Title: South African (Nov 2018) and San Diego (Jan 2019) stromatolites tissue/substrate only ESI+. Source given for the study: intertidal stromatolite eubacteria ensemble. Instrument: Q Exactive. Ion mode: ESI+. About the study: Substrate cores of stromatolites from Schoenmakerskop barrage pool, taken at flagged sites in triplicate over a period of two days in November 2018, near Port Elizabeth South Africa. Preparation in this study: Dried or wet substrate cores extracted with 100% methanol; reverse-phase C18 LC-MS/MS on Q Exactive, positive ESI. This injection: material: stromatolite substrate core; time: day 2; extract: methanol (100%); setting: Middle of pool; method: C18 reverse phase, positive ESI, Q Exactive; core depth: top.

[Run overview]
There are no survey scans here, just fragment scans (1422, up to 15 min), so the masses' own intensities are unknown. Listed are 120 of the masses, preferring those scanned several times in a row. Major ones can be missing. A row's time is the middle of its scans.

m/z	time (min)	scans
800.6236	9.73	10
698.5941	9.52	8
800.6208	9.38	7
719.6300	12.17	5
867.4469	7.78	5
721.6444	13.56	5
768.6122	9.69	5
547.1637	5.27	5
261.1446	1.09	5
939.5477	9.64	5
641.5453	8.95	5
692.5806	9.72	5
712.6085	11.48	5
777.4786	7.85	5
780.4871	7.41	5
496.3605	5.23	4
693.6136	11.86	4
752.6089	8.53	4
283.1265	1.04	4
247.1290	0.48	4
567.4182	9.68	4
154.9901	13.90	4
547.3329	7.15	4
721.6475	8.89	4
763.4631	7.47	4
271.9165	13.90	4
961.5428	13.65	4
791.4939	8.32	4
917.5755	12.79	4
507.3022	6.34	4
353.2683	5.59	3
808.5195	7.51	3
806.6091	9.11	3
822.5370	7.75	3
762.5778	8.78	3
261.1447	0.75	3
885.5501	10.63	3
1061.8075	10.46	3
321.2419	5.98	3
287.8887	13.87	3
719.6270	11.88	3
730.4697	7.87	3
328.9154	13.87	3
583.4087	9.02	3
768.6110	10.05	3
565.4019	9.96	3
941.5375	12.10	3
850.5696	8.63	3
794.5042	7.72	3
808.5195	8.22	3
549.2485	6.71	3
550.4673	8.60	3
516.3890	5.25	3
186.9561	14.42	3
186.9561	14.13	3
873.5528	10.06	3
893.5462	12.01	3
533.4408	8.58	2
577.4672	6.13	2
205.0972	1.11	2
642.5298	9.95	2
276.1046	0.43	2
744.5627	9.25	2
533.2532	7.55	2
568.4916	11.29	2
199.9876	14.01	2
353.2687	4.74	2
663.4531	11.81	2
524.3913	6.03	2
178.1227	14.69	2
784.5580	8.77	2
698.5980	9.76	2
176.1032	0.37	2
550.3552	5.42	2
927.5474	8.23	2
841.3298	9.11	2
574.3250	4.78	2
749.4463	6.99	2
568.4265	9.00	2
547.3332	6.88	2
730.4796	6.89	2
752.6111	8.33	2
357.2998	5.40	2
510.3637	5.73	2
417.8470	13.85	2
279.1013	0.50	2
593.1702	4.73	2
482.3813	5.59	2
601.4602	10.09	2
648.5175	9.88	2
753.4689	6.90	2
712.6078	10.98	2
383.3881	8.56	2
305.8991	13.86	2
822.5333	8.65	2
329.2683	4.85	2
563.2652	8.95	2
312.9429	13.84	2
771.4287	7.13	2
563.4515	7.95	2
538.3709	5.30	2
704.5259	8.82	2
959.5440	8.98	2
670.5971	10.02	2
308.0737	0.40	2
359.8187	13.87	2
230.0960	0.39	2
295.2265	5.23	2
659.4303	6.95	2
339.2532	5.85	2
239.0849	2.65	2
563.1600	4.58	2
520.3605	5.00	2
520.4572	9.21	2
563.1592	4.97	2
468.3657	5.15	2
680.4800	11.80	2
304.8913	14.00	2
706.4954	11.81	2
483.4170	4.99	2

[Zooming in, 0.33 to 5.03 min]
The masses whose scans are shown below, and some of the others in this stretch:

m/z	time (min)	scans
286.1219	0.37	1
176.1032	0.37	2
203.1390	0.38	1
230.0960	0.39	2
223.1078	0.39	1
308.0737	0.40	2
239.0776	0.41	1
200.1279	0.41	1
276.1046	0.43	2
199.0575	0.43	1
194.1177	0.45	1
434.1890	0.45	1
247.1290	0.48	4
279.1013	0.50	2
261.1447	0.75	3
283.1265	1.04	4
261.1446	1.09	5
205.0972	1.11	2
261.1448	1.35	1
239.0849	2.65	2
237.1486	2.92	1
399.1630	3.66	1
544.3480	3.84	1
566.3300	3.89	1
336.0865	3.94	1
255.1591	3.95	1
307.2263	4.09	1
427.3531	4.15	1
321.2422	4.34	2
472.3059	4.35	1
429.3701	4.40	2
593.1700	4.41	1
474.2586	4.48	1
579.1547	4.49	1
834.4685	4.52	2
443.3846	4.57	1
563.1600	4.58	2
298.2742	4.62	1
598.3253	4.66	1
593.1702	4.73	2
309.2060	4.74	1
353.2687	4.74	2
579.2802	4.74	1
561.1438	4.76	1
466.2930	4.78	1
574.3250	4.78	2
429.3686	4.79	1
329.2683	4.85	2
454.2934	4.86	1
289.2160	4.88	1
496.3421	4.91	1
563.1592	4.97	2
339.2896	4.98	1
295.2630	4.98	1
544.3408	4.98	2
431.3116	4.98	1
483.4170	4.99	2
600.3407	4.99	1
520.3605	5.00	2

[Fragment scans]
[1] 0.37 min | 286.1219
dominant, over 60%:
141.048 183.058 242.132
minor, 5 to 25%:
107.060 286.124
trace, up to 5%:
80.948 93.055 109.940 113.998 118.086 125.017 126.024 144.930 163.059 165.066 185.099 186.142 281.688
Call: Best ion formula, uncertain: C12H20N3O3S+. Estimated probability 0.86.
Fragment ions: 107.060 C6H7N2+ | 125.017 C5H5N2S+ | 141.048 C6H9N2S+ | 183.058 C8H11N2OS+ | 242.132 C11H20N3OS+ (CO2 lost) | 286.124 C12H20N3O3S+ precursor

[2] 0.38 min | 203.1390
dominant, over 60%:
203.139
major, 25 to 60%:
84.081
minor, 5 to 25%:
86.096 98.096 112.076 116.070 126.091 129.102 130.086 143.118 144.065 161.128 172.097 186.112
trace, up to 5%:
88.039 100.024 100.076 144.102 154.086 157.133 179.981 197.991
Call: The ion is C9H19N2O3+. Estimated probability 1.00. Likely class: Carboxylic acids and derivatives.
Fragment ions: 84.081 C5H10N+ | 86.096 C5H12N+ | 88.039 C3H6NO2+ | 98.096 C6H12N+ | 100.076 C5H10NO+ | 112.076 C6H10NO+ (C3H9NO2 lost) | 116.070 C5H10NO2+ (C4H9NO lost) | 126.091 C7H12NO+ (C2H7NO2 lost) | 129.102 C6H13N2O+ (C3H6O2 lost) | 130.086 C6H12NO2+ (C3H7NO lost) | 143.118 C7H15N2O+ (C2H4O2 lost) | 144.065 C6H10NO3+ (C3H9N lost) | 144.102 C7H14NO2+ (C2H5NO lost) | 154.086 C8H12NO2+ | 157.133 C8H17N2O+ (CH2O2 lost) | 161.128 C7H17N2O2+ (C2H2O lost) | 172.097 C8H14NO3+ (CH5N lost) | 186.112 C9H16NO3+ (NH3 lost) | 203.139 C9H19N2O3+ precursor

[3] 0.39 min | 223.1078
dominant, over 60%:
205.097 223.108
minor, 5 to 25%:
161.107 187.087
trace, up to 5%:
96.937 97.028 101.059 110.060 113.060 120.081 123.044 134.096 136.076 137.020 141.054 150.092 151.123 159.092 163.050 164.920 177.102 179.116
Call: Ion C11H15N2O3+, likely [M+H]+ of C11H14N2O3; structure open. Estimated probability 0.77.
Fragment ions: 123.044 C7H7O2+ | 159.092 C10H11N2+ (CH2O2 + H2O lost) | 161.107 C10H13N2+ (CH2O3 lost) | 187.087 C11H11N2O+ (2 H2O lost) | 205.097 C11H13N2O2+ (H2O lost) | 223.108 C11H15N2O3+ precursor

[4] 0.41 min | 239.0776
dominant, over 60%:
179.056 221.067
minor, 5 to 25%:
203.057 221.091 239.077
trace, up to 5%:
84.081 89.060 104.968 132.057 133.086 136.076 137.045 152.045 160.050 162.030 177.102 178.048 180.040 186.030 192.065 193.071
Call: Ion C9H11N4O4+, likely [M+H]+ of C9H10N4O4; structure open. Estimated probability 0.97.
Possible structures for C9H10N4O4 [M+H]+ (probability): 6-[(1S,2R)-1,2-dihydroxypropyl]-1H-pteridine-2,4-dione, CC(O)C(O)c1cnc2[nH]c(=O)[nH]c(=O)c2n1 (7%) | O=c1[nH]c(C2OCC(O)C2O)nc2nc[nH]c12 (4%) | something else (89%)
Fragment ions: 179.056 C7H7N4O2+ (C2H4O2 lost) | 203.057 C9H7N4O2+ (2 H2O lost) | 221.067 C9H9N4O3+ (H2O lost) | 239.077 C9H11N4O4+ precursor

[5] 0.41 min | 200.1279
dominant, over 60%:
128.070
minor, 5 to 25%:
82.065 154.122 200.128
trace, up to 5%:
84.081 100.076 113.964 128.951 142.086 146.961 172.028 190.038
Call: The ion is C10H18NO3+. Estimated probability 1.00.
Fragment ions: 82.065 C5H8N+ | 128.070 C6H10NO2+ (C4H8O lost) | 154.122 C9H16NO+ (CH2O2 lost) | 200.128 C10H18NO3+ precursor

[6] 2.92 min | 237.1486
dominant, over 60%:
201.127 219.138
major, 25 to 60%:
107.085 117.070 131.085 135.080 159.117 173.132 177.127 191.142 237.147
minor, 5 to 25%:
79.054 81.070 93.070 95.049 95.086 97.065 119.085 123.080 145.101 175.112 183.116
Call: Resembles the [M+H]+ spectrum of 8-[3-oxo-2-[(E)-pent-2-enyl]cyclopenten-1-yl]octanoic acid (CCC=CCC1=C(CCCCCCCC(=O)O)CCC1=O, m/z 293.2111); the precursor differs by -C4H8. Formula C14H20O3, [M+H]+. The link is tentative.
Fragment ions: 79.054 C6H7+ | 81.070 C6H9+ | 93.070 C7H9+ | 95.049 C6H7O+ | 95.086 C7H11+ | 97.065 C6H9O+ | 107.085 C8H11+ | 117.070 C9H9+ | 119.085 C9H11+ | 123.080 C8H11O+ | 131.085 C10H11+ | 135.080 C9H11O+ | 145.101 C11H13+ (C3H8O3 lost) | 159.117 C12H15+ (C2H6O3 lost) | 173.132 C13H17+ (CH2O2 + H2O lost) | 175.112 C12H15O+ (C2H6O2 lost) | 177.127 C12H17O+ (C2H4O2 lost) | 183.116 C14H15+ (3 H2O lost) | 191.142 C13H19O+ (CH2O2 lost) | 201.127 C14H17O+ (2 H2O lost) | 219.138 C14H19O2+ (H2O lost) | 237.147 C14H21O3+ precursor

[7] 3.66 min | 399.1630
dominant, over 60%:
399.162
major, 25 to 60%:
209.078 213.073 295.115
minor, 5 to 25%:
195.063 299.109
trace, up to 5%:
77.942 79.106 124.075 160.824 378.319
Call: Ion C17H28NaO9+, likely [M+Na]+ of C17H28O9; structure open. Estimated probability 0.99. Likely class: Carboxylic acids and derivatives.
Possible structures for C17H28O9 [M+Na]+ (probability): COC(=O)CC(C)OC(=O)CC(C)OC(=O)CC(C)OC(=O)CC(C)O (in silico) (20%) | something else (80%)
Fragment ions: 195.063 C8H12NaO4+ | 209.078 C9H14NaO4+ | 213.073 C8H14NaO5+ | 295.115 C13H20NaO6+ | 299.109 C12H20NaO7+ | 399.162 C17H28NaO9+ precursor

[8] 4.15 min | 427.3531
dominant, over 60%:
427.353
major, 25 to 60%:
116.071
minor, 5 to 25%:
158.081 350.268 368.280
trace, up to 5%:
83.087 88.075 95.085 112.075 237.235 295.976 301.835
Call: The ion is C24H47N2O4+. Estimated probability 0.99.
Fragment ions: 88.075 C4H10NO+ | 95.085 C7H11+ | 112.075 C6H10NO+ | 116.071 C5H10NO2+ | 158.081 C7H12NO3+ | 350.268 C21H36NO3+ | 368.280 C21H38NO4+ (C3H9N lost) | 427.353 C24H47N2O4+ precursor

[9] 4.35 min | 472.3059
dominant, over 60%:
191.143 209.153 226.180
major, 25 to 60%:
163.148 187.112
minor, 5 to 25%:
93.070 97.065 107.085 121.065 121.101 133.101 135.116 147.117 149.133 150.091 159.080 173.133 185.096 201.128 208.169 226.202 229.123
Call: Best ion formula, uncertain: C28H42NO5+. Estimated probability 0.78.
Fragment ions: 93.070 C7H9+ | 97.065 C6H9O+ | 107.085 C8H11+ | 121.065 C8H9O+ | 121.101 C9H13+ | 133.101 C10H13+ | 135.116 C10H15+ | 147.117 C11H15+ | 149.133 C11H17+ | 150.091 C9H12NO+ | 159.080 C11H11O+ | 163.148 C12H19+ | 173.133 C13H17+ | 185.096 C13H13O+ | 187.112 C13H15O+ | 191.143 C13H19O+ | 201.128 C14H17O+ | 208.169 C13H22NO+ | 209.153 C13H21O2+ | 226.180 C13H24NO2+ | 229.123 C15H17O2+

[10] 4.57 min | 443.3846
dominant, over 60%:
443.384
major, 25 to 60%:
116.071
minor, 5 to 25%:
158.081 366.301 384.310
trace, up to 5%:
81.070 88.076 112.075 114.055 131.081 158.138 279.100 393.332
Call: Ion C25H51N2O4+; neutral C25H50N2O4, RDBE 2; structure open.
Fragment ions: 81.070 C6H9+ | 88.076 C4H10NO+ | 112.075 C6H10NO+ | 114.055 C5H8NO2+ | 116.071 C5H10NO2+ | 131.081 C5H11N2O2+ | 158.081 C7H12NO3+ | 366.301 C22H40NO3+ | 384.310 C22H42NO4+ (C3H9N lost) | 443.384 C25H51N2O4+ precursor

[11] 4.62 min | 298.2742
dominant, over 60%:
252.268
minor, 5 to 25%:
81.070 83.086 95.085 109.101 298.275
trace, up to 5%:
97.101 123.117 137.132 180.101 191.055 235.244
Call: Ion C18H36NO2+, likely [M+H]+ of C18H35NO2; structure open. Estimated probability 0.94.
Possible structures for C18H35NO2 [M+H]+ (probability): 2-aminooctadec-9-enoic acid, CCCCCCCCC=CCCCCCCC(N)C(=O)O (41%) | 6-dodecylpiperidine-2-carboxylic acid, CCCCCCCCCCCCC1CCCC(C(=O)O)N1 (6%) | something else (53%)
Fragment ions: 81.070 C6H9+ | 83.086 C6H11+ | 95.085 C7H11+ | 109.101 C8H13+ | 252.268 C17H34N+ (CH2O2 lost) | 298.275 C18H36NO2+ precursor

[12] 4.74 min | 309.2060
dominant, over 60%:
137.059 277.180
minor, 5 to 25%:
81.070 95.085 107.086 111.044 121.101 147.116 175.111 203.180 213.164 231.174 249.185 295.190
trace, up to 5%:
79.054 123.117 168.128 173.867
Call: The ion is C18H29O4+. Estimated probability 0.98.
Fragment ions: 79.054 C6H7+ | 81.070 C6H9+ | 95.085 C7H11+ | 107.086 C8H11+ | 111.044 C6H7O2+ | 121.101 C9H13+ | 123.117 C9H15+ | 137.059 C8H9O2+ | 147.116 C11H15+ | 175.111 C12H15O+ | 203.180 C15H23+ | 213.164 C16H21+ | 231.174 C16H23O+ (C2H6O3 lost) | 249.185 C16H25O2+ (C2H4O2 lost) | 277.180 C17H25O3+ (CH4O lost) | 295.190 C17H27O4+ (CH2 lost)

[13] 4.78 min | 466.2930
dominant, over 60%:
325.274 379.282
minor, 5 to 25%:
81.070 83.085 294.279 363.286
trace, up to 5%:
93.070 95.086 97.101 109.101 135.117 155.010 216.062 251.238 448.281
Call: [M+H]+ of LPE 17:1, C22H44NO7P (rule-based lipid annotation).
Fragment ions: 81.070 C6H9+ | 83.085 C6H11+ | 93.070 C7H9+ | 95.086 C7H11+ | 97.101 C7H13+ | 135.117 C10H15+ | 155.010 C3H8O5P+ | 294.279 C19H36NO+ | 325.274 C20H37O3+

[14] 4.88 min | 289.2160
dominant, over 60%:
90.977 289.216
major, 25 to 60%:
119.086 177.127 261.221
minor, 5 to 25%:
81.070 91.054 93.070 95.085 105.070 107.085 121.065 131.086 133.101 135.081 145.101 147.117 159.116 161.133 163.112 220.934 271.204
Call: The ion is C19H29O2+. Estimated probability 1.00.
Fragment ions: 81.070 C6H9+ | 91.054 C7H7+ | 93.070 C7H9+ | 95.085 C7H11+ | 105.070 C8H9+ | 107.085 C8H11+ | 119.086 C9H11+ | 121.065 C8H9O+ | 131.086 C10H11+ | 133.101 C10H13+ | 135.081 C9H11O+ | 145.101 C11H13+ | 147.117 C11H15+ | 159.116 C12H15+ | 161.133 C12H17+ | 163.112 C11H15O+ | 177.127 C12H17O+ | 261.221 C18H29O+ (CO lost) | 271.204 C19H27O+ (H2O lost) | 289.216 C19H29O2+ precursor

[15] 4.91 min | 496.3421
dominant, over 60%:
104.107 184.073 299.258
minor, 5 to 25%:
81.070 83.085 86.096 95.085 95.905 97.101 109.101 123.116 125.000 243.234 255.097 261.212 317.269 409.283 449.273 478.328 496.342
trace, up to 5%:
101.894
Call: Best ion formula, uncertain: C24H51NO7P+. A better scan would help confirm this. Estimated probability 0.85.
Fragment ions: 81.070 C6H9+ | 83.085 C6H11+ | 86.096 C5H12N+ | 95.085 C7H11+ | 97.101 C7H13+ | 104.107 C5H14NO+ | 109.101 C8H13+ | 123.116 C9H15+ | 125.000 C2H6O4P+ | 184.073 C5H15NO4P+ | 299.258 C18H35O3+ | 317.269 C18H37O4+ | 478.328 C24H49NO6P+ (H2O lost) | 496.342 C24H51NO7P+ precursor

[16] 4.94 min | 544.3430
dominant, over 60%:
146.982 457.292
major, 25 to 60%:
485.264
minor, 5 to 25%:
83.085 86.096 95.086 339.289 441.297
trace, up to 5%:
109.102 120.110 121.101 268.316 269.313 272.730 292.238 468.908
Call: Low-mass fragments fit 95.086 C7H11+, 86.096 C5H12N+, 83.085 C6H11+. No formula scored well. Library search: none.

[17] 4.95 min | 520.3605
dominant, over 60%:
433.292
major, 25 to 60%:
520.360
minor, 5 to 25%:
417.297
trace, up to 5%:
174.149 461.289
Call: Best ion formula, uncertain: C28H51NNaO6+. A better scan would help confirm this. Estimated probability 0.72.
Fragment ions: 417.297 C24H42NaO4+ | 433.292 C24H42NaO5+ (C4H9NO lost) | 520.360 C28H51NNaO6+ precursor

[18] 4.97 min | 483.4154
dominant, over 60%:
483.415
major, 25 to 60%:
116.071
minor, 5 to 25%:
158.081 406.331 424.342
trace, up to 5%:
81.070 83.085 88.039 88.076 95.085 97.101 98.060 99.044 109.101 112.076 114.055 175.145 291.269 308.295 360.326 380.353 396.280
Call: Best ion formula, uncertain: C28H55N2O4+. Estimated probability 0.70. Likely class: Carboxylic acids and derivatives.
Fragment ions: 81.070 C6H9+ | 88.076 C4H10NO+ | 95.085 C7H11+ | 112.076 C6H10NO+ | 116.071 C5H10NO2+ | 158.081 C7H12NO3+ | 406.331 C25H44NO3+ | 424.342 C25H46NO4+ (C3H9N lost) | 483.415 C28H55N2O4+ precursor

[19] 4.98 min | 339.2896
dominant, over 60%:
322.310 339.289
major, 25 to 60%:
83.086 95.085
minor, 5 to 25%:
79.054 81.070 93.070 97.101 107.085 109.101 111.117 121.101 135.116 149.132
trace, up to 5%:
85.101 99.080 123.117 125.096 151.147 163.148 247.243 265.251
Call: The ion is C21H39O3+. Estimated probability 1.00.
Fragment ions: 79.054 C6H7+ | 81.070 C6H9+ | 83.086 C6H11+ | 85.101 C6H13+ | 93.070 C7H9+ | 95.085 C7H11+ | 97.101 C7H13+ | 107.085 C8H11+ | 109.101 C8H13+ | 111.117 C8H15+ | 121.101 C9H13+ | 123.117 C9H15+ | 125.096 C8H13O+ | 135.116 C10H15+ | 149.132 C11H17+ | 247.243 C18H31+ (C3H8O3 lost) | 265.251 C18H33O+ (C3H6O2 lost) | 339.289 C21H39O3+ precursor

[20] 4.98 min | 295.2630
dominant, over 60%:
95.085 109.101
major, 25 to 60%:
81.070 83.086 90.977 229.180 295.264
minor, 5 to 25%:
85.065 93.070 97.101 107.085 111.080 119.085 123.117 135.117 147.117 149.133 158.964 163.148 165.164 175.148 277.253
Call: Ion C19H35O2+, likely [M+H]+ of C19H34O2; structure open. Estimated probability 0.71.
Fragment ions: 81.070 C6H9+ | 83.086 C6H11+ | 85.065 C5H9O+ | 93.070 C7H9+ | 95.085 C7H11+ | 97.101 C7H13+ | 107.085 C8H11+ | 109.101 C8H13+ | 111.080 C7H11O+ | 119.085 C9H11+ | 123.117 C9H15+ | 135.117 C10H15+ | 147.117 C11H15+ | 149.133 C11H17+ | 163.148 C12H19+ | 165.164 C12H21+ | 277.253 C19H33O+ (H2O lost) | 295.264 C19H35O2+ precursor

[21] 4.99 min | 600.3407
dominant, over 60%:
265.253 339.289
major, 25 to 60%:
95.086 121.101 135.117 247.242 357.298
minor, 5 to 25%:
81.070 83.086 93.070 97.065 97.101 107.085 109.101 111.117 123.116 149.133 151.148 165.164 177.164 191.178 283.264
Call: Tentatively the lipid SQMG 18:1 (C27H50O11S, [M+NH4]+). Estimated probability 0.57.
Fragment ions: 81.070 C6H9+ | 83.086 C6H11+ | 93.070 C7H9+ | 95.086 C7H11+ | 97.065 C6H9O+ | 97.101 C7H13+ | 107.085 C8H11+ | 109.101 C8H13+ | 111.117 C8H15+ | 121.101 C9H13+ | 123.116 C9H15+ | 135.117 C10H15+ | 149.133 C11H17+ | 151.148 C11H19+ | 165.164 C12H21+ | 177.164 C13H21+ | 191.178 C14H23+ | 247.242 C18H31+ | 265.253 C18H33O+ | 283.264 C18H35O2+ | 339.289 C21H39O3+ | 357.298 C21H41O4+

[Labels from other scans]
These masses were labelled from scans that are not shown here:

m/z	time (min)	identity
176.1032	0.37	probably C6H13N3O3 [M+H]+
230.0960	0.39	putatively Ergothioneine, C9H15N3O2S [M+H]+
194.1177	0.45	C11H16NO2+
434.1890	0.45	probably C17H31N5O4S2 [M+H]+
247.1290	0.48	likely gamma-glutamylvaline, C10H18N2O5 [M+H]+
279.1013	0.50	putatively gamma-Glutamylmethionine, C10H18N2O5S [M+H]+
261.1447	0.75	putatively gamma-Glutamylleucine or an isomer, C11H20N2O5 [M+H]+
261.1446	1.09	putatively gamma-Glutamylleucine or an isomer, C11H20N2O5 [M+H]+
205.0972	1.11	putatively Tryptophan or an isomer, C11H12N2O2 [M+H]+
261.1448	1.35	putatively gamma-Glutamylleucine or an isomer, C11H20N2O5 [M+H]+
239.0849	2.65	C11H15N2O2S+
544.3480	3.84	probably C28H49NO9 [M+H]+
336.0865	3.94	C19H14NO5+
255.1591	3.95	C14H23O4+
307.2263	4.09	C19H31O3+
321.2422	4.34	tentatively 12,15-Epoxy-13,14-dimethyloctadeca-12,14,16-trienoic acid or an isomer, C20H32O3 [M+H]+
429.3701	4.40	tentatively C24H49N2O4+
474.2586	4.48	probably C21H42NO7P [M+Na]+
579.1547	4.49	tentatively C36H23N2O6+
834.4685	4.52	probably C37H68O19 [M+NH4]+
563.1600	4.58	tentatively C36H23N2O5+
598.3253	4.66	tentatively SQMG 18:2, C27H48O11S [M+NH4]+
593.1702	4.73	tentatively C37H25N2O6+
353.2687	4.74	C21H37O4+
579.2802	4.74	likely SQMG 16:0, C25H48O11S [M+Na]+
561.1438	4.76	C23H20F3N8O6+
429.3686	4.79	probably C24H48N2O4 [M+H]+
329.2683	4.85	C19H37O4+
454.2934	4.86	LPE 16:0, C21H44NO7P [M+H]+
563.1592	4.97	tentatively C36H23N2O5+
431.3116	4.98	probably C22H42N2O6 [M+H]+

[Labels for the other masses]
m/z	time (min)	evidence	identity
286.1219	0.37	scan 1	tentatively C12H20N3O3S+
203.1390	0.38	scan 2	C9H19N2O3+
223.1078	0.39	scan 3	probably C11H14N2O3 [M+H]+
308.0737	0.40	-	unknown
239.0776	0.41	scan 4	probably C9H10N4O4 [M+H]+
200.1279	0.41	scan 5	C10H18NO3+
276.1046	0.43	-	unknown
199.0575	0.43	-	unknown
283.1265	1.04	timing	probably [M+Na]+ of the molecule that gives 261.1446 (putatively gamma-Glutamylleucine or an isomer)
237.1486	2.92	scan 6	probably C14H20O3 [M+H]+
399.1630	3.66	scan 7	probably C17H28O9 [M+Na]+
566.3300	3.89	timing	probably [M+Na]+ of the molecule that gives 544.3480 (C28H49NO9)
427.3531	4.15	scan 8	C24H47N2O4+
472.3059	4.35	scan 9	tentatively C28H42NO5+
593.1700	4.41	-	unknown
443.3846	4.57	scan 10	C25H51N2O4+
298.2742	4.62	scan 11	probably C18H35NO2 [M+H]+
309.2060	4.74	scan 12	C18H29O4+
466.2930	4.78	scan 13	LPE 17:1, C22H44NO7P [M+H]+
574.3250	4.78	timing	probably [M+NH4]+ of the molecule that gives 579.2802 (likely SQMG 16:0)
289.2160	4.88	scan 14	C19H29O2+
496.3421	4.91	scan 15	tentatively C24H51NO7P+
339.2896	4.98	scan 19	C21H39O3+
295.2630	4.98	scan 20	probably C19H34O2 [M+H]+
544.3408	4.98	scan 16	unknown
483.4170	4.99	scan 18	tentatively C28H55N2O4+
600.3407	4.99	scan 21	tentatively SQMG 18:1, C27H50O11S [M+NH4]+
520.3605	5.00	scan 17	tentatively C28H51NNaO6+

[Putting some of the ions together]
- At 1.09 min, 2 masses probably come from one molecule, putatively gamma-Glutamylleucine or an isomer (C11H20N2O5): 261.1446 [M+H]+ and 283.1265 [M+Na]+.
- At 3.84 min, 2 masses probably come from one molecule, C28H49NO9: 544.3480 [M+H]+ and 566.3300 [M+Na]+.
- At 4.74 min, 2 masses probably come from one molecule, likely SQMG 16:0 (C25H48O11S): 579.2802 [M+Na]+ and 574.3250 [M+NH4]+.